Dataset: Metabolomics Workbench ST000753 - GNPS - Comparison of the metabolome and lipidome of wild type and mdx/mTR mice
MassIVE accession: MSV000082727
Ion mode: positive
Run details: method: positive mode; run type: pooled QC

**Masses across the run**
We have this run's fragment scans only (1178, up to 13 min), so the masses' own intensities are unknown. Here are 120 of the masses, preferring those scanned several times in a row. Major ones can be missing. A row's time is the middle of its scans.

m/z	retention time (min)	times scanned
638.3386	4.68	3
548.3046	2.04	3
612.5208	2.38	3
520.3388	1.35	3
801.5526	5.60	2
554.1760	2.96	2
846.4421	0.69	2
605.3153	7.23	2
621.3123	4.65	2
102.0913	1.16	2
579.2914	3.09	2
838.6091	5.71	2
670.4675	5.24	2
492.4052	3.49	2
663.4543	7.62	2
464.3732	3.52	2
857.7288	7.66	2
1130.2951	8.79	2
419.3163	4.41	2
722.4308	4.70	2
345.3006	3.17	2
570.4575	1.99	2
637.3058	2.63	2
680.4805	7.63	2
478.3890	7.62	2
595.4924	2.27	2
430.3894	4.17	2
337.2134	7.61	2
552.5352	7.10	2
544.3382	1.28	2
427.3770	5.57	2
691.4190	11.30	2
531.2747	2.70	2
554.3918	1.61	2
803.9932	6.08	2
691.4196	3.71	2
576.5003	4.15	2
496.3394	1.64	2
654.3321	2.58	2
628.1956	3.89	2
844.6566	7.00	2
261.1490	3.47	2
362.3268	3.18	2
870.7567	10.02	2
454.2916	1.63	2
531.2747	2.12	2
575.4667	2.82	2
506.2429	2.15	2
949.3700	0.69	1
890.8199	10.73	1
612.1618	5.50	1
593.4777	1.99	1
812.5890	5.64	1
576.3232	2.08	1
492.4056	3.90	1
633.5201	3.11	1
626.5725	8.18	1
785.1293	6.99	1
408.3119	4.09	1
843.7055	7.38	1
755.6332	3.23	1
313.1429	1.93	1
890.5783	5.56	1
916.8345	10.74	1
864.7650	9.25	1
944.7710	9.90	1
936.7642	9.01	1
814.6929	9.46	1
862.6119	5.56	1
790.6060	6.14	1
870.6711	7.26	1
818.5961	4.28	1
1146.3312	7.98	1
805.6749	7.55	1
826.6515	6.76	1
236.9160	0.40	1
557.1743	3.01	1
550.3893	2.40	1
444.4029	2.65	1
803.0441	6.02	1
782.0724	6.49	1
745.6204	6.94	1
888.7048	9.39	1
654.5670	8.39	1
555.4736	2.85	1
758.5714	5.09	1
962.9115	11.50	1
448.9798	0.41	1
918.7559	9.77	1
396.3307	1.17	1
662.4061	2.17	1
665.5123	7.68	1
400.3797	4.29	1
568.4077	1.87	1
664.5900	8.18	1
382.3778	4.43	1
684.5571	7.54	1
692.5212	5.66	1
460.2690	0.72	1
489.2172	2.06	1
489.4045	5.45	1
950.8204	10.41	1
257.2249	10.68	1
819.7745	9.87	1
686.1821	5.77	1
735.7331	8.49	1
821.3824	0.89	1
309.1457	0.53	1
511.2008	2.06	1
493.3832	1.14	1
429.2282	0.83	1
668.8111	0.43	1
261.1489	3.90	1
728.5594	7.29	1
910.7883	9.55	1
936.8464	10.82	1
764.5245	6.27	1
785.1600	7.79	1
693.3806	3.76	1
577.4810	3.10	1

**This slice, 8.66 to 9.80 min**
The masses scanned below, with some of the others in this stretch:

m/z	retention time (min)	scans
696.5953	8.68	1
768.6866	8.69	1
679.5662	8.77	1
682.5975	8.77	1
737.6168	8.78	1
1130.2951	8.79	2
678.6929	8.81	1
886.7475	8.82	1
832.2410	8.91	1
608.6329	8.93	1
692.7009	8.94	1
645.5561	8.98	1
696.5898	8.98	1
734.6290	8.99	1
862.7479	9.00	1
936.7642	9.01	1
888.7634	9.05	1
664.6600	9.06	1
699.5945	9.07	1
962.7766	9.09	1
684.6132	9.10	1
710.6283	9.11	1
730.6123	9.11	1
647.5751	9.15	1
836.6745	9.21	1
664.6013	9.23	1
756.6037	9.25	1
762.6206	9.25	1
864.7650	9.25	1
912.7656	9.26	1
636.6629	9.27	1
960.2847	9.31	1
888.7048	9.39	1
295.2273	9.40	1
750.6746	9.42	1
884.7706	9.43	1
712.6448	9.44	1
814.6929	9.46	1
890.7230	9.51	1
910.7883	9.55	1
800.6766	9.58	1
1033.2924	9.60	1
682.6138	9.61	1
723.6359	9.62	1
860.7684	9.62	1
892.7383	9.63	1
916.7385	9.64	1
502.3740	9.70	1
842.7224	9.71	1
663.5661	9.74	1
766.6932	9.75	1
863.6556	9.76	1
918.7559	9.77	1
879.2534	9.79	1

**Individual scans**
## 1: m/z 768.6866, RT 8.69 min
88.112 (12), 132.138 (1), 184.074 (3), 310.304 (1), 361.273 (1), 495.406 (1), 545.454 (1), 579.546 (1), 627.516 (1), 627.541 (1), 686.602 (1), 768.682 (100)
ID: Low-mass fragments fit 132.138 C7H18NO+, 88.112 C5H14N+. Formula: undetermined. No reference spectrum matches.

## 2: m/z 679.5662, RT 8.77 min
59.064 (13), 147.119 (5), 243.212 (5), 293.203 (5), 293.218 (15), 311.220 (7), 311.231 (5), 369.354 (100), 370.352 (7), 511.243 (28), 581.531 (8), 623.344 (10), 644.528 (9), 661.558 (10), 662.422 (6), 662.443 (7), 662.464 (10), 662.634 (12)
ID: Ion formula probably C45H75O4+.

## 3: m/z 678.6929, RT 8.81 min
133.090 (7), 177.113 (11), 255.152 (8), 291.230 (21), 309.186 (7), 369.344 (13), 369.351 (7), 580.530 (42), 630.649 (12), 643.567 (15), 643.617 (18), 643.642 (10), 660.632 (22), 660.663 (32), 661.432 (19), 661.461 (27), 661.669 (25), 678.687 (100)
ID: Formula: undetermined. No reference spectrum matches.

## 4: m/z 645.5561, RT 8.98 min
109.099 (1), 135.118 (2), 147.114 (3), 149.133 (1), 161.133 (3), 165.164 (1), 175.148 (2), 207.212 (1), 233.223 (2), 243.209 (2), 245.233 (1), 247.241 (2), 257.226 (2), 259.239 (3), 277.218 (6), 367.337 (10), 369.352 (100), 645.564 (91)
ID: A weak lead: CE 18:4, C45H72O2, [M+H]+. (p = 0.60).
Peaks:
  645.564 C45H73O2+ precursor
  369.352 C27H45+
  367.337 C27H43+
  277.218 C18H29O2+

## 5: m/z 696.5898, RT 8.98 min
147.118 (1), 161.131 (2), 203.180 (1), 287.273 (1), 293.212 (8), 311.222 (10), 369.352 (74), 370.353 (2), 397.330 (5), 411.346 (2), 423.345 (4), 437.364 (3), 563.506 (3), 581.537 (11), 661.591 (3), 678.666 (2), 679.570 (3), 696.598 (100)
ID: Tentative formulas, best first: C45H78NO4+, score 0.22. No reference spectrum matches.

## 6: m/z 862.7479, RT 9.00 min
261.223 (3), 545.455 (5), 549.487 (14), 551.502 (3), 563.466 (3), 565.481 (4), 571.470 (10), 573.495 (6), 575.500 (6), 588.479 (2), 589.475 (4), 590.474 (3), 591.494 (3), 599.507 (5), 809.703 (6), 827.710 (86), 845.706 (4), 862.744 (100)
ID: C53H100NO7+; most likely C53H96O7 as [M+NH4]+. No structure assigned. (p = 0.89).
Peaks:
  862.744 C53H100NO7+ precursor
  827.710 C53H95O6+ (loss of H2O + NH3)
  809.703 C53H93O5+ (loss of 2 H2O + NH3)
  575.500 C37H67O4+
  565.481 C35H65O5+
  549.487 C35H65O4+
  545.455 C35H61O4+

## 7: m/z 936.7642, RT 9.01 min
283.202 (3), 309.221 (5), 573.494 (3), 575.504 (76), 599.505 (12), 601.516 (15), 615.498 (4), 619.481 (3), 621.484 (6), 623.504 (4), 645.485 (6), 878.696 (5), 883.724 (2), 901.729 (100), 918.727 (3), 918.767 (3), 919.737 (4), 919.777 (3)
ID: Ion formula probably C59H102NO7+.
Peaks:
  919.737 C59H99O7+ (loss of NH3)
  901.729 C59H97O6+ (loss of H2O + NH3)
  621.484 C41H65O4+
  615.498 C39H67O5+
  601.516 C39H69O4+
  575.504 C37H67O4+
  309.221 C22H29O+

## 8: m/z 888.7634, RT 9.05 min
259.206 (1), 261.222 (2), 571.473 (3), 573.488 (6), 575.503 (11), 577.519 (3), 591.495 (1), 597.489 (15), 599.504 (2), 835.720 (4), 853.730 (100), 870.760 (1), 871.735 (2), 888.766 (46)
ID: C55H102NO7+; most likely C55H98O7 as [M+NH4]+. No structure assigned. (p = 0.99).
Peaks:
  888.766 C55H102NO7+ precursor
  853.730 C55H97O6+ (loss of H2O + NH3)
  835.720 C55H95O5+ (loss of 2 H2O + NH3)
  575.503 C37H67O4+
  573.488 C37H65O4+

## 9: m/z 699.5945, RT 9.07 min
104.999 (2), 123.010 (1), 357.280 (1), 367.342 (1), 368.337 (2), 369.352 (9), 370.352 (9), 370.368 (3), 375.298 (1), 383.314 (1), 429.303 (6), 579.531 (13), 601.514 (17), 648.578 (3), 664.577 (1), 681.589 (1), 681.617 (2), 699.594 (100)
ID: Likely inorganic or metal-containing ion. (p = 0.80)

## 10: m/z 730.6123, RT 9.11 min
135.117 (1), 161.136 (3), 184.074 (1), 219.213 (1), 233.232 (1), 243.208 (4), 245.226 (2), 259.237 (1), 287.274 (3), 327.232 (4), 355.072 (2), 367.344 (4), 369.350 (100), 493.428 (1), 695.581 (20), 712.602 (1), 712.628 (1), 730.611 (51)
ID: Probably CE 22:6;O, C49H76O3, as [M+NH4]+. (p = 0.84).
Peaks:
  730.611 C49H80NO3+ precursor
  369.350 C27H45+
  327.232 C22H31O2+

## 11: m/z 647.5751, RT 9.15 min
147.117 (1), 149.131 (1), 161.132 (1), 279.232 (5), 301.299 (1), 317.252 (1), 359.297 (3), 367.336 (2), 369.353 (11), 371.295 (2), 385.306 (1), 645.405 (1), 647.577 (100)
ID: A weak lead: CE 18:3, C45H74O2, [M+H]+. (p = 0.52).
Peaks:
  647.577 C45H75O2+ precursor
  371.295 C25H39O2+
  369.353 C27H45+
  367.336 C27H43+
  279.232 C18H31O2+
  161.132 C12H17+
  149.131 C11H17+
  147.117 C11H15+

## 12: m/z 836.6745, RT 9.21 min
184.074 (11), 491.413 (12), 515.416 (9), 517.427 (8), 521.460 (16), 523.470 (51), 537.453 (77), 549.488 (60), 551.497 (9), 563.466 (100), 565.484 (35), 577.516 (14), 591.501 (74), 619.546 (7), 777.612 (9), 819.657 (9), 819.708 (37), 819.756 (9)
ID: Ion formula probably C53H90NO6+. (p = 0.87). Class: Glycerolipids.
Peaks:
  619.546 C43H71O2+
  577.516 C37H69O4+
  565.484 C35H65O5+
  563.466 C35H63O5+
  549.488 C35H65O4+
  523.470 C33H63O4+
  521.460 C36H59NO+•
  491.413 C34H53NO+•

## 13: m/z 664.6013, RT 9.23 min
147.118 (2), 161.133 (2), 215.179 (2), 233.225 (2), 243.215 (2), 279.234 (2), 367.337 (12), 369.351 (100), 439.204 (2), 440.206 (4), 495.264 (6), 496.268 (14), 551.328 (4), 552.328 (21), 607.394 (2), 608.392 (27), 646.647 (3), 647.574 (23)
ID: Comes out with scan 11, and the two masses fit one molecule, C45H74O2, as [M+H]+ there and [M+NH4]+ here. Fragments are those of a cholesteryl ester. Mass fits CE 18:3, C45H74O2, as [M+NH4]+.
Peaks:
  647.574 C45H75O2+ (loss of NH3)
  369.351 C27H45+
  367.337 C27H43+

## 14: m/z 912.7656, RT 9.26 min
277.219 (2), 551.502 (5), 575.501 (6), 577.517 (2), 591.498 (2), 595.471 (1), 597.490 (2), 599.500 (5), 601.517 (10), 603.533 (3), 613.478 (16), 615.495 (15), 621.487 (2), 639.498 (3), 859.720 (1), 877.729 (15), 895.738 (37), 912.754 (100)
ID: Ion formula probably C57H102NO7+.
Peaks:
  912.754 C57H102NO7+ precursor
  895.738 C57H99O7+ (loss of NH3)
  877.729 C57H97O6+ (loss of H2O + NH3)
  639.498 C41H67O5+
  615.495 C39H67O5+
  603.533 C39H71O4+
  601.517 C39H69O4+
  599.500 C39H67O4+
  597.490 C39H65O4+
  591.498 C37H67O5+
  577.517 C37H69O4+
  575.501 C37H67O4+
  551.502 C35H67O4+

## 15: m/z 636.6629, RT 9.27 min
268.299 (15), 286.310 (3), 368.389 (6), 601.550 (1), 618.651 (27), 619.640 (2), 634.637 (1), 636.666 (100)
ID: Tentatively N-[(2S,3R)-3-hydroxyoctadecan-2-yl]tetracosanamide, CCCCCCCCCCCCCCCCCCCCCCCC(=O)NC(C)C(O)CCCCCCCCCCCCCCC or a related isomer (C42H85NO2, [M+H]+). (p = 0.53).
Peaks:
  636.666 C42H86NO2+ precursor
  619.640 C42H83O2+ (loss of NH3)
  618.651 C42H84NO+ (loss of H2O)
  368.389 C24H50NO+
  286.310 C18H40NO+
  268.299 C18H38N+

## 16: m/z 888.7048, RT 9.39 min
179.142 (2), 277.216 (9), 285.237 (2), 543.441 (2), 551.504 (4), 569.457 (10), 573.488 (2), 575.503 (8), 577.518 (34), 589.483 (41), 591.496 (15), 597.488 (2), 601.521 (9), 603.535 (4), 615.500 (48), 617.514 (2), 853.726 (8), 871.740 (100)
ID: The ion is C57H94NO6+. (p = 0.98). Class: Glycerolipids.
Peaks:
  615.500 C39H67O5+
  603.535 C39H71O4+
  591.496 C37H67O5+
  589.483 C37H65O5+
  577.518 C37H69O4+
  575.503 C37H67O4+
  569.457 C37H61O4+
  277.216 C18H29O2+

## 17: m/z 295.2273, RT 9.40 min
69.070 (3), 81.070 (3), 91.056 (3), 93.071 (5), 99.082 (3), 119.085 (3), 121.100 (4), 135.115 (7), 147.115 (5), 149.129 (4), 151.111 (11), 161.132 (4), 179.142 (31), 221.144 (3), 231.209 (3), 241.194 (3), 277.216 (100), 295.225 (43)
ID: C18H31O3+; most likely C18H30O3 as [M+H]+. No structure assigned. (p = 0.90).
Peaks:
  295.225 C18H31O3+ precursor
  277.216 C18H29O2+ (loss of H2O)
  161.132 C12H17+
  151.111 C10H15O+
  93.071 C7H9+

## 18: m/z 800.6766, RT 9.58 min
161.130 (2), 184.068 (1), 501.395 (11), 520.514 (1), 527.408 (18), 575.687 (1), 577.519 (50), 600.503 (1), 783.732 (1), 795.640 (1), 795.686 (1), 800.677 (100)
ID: Ion formula probably C48H91NNaO6+. This ion alone may not settle the call. (p = 0.90).
Peaks:
  800.677 C48H91NNaO6+ precursor
  527.408 C32H56NaO4+

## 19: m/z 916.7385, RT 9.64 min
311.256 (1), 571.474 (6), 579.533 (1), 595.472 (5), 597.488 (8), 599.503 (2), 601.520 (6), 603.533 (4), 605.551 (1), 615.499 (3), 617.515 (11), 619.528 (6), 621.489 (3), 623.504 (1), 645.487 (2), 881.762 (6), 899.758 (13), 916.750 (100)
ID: The ion is C59H98NO6+. (p = 0.97). Class: Glycerolipids.
Peaks:
  645.487 C43H65O4+
  623.504 C41H67O4+
  621.489 C41H65O4+
  619.528 C39H71O5+
  617.515 C39H69O5+
  615.499 C39H67O5+
  605.551 C39H73O4+
  603.533 C39H71O4+
  601.520 C39H69O4+
  599.503 C39H67O4+
  597.488 C39H65O4+
  595.472 C39H63O4+
  579.533 C37H71O4+
  311.256 C19H35O3+

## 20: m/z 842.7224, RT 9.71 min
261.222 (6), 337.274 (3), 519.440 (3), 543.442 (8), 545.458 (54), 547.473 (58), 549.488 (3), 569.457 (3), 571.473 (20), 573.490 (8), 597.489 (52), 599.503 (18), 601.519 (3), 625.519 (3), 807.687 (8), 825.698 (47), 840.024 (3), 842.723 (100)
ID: triacylglycerol; TG 50:5; C53H92O6; [M+NH4]+.
Peaks:
  842.723 C53H96NO6+ precursor
  825.698 C53H93O6+ (loss of NH3)
  807.687 C53H91O5+ (loss of H2O + NH3)
  625.519 C41H69O4+
  601.519 C39H69O4+
  599.503 C39H67O4+
  597.489 C39H65O4+
  573.490 C37H65O4+
  571.473 C37H63O4+
  569.457 C37H61O4+
  549.488 C35H65O4+
  547.473 C35H63O4+
  545.458 C35H61O4+
  543.442 C35H59O4+
  519.440 C33H59O4+
  337.274 C21H37O3+
  261.222 C18H29O+

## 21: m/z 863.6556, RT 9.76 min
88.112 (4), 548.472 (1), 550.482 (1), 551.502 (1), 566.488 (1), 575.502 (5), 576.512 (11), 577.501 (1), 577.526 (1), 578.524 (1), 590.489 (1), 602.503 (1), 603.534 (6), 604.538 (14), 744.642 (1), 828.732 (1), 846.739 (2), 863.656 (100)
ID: Comes out with scan 20, and together they fit one molecule, C53H92O6, as [M+NH4]+ there and [M+K]+ here. That would make the ion C53H92KO6+.
Peaks:
  863.656 C53H92KO6+ precursor
  604.538 C41H73K+•
  603.534 C39H71O4+
  576.512 C37H68O4+•
  575.502 C37H67O4+
  551.502 C35H67O4+

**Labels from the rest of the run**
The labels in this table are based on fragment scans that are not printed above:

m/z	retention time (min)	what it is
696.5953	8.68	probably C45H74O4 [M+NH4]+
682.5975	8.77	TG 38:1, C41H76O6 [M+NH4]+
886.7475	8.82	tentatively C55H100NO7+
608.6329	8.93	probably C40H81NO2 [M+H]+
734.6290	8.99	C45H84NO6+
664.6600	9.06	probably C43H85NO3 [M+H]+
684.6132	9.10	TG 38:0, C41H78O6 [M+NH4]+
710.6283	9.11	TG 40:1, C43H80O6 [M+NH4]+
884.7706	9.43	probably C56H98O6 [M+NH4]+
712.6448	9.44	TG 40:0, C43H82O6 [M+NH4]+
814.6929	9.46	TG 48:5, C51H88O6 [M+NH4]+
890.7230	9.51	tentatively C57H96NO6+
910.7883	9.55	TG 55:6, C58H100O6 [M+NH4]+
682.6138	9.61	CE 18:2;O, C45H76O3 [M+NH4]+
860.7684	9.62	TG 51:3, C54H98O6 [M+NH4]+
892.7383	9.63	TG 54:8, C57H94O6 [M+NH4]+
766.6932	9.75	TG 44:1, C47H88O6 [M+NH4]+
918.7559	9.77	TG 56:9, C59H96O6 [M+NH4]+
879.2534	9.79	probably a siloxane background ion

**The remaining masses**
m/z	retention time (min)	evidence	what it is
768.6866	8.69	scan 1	unknown
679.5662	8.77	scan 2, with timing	probably [M+H]+ of the molecule that gives 696.5953 (C45H74O4)
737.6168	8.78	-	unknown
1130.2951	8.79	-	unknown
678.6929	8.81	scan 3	unknown
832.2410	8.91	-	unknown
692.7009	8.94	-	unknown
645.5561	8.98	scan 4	tentatively CE 18:4, C45H72O2 [M+H]+
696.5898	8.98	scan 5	unknown
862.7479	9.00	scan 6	probably C53H96O7 [M+NH4]+
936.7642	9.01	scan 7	tentatively C59H102NO7+
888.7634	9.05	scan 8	probably C55H98O7 [M+NH4]+
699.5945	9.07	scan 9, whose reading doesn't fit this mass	unknown
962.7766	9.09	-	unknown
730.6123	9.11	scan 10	likely CE 22:6;O, C49H76O3 [M+NH4]+
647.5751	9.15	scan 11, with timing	probably [M+H]+ of the molecule that gives 664.6013 (CE 18:3)
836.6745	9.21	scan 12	tentatively C53H90NO6+
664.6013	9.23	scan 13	CE 18:3, C45H74O2 [M+NH4]+
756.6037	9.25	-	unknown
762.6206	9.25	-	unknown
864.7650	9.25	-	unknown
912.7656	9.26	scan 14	tentatively C57H102NO7+
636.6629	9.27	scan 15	tentatively N-[(2S,3R)-3-hydroxyoctadecan-2-yl]tetracosanamide or an isomer, C42H85NO2 [M+H]+
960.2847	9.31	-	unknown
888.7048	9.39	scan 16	C57H94NO6+
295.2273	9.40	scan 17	probably C18H30O3 [M+H]+
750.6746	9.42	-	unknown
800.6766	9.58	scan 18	tentatively C48H91NNaO6+
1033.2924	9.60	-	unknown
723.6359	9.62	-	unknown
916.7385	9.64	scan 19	C59H98NO6+
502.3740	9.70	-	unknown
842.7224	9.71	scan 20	TG 50:5, C53H92O6 [M+NH4]+
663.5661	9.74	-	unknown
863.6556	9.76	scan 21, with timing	probably [M+K]+ of the molecule that gives 842.7224 (TG 50:5)

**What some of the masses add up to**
- At 8.68 min, 2 masses probably come from one molecule, C45H74O4: 696.5953 [M+NH4]+ and 679.5662 [M+H]+.
- At 9.23 min, 2 masses probably come from one molecule, CE 18:3 (C45H74O2): 664.6013 [M+NH4]+ and 647.5751 [M+H]+.
- At 9.71 min, 2 masses probably come from one molecule, TG 50:5 (C53H92O6): 842.7224 [M+NH4]+ and 863.6556 [M+K]+.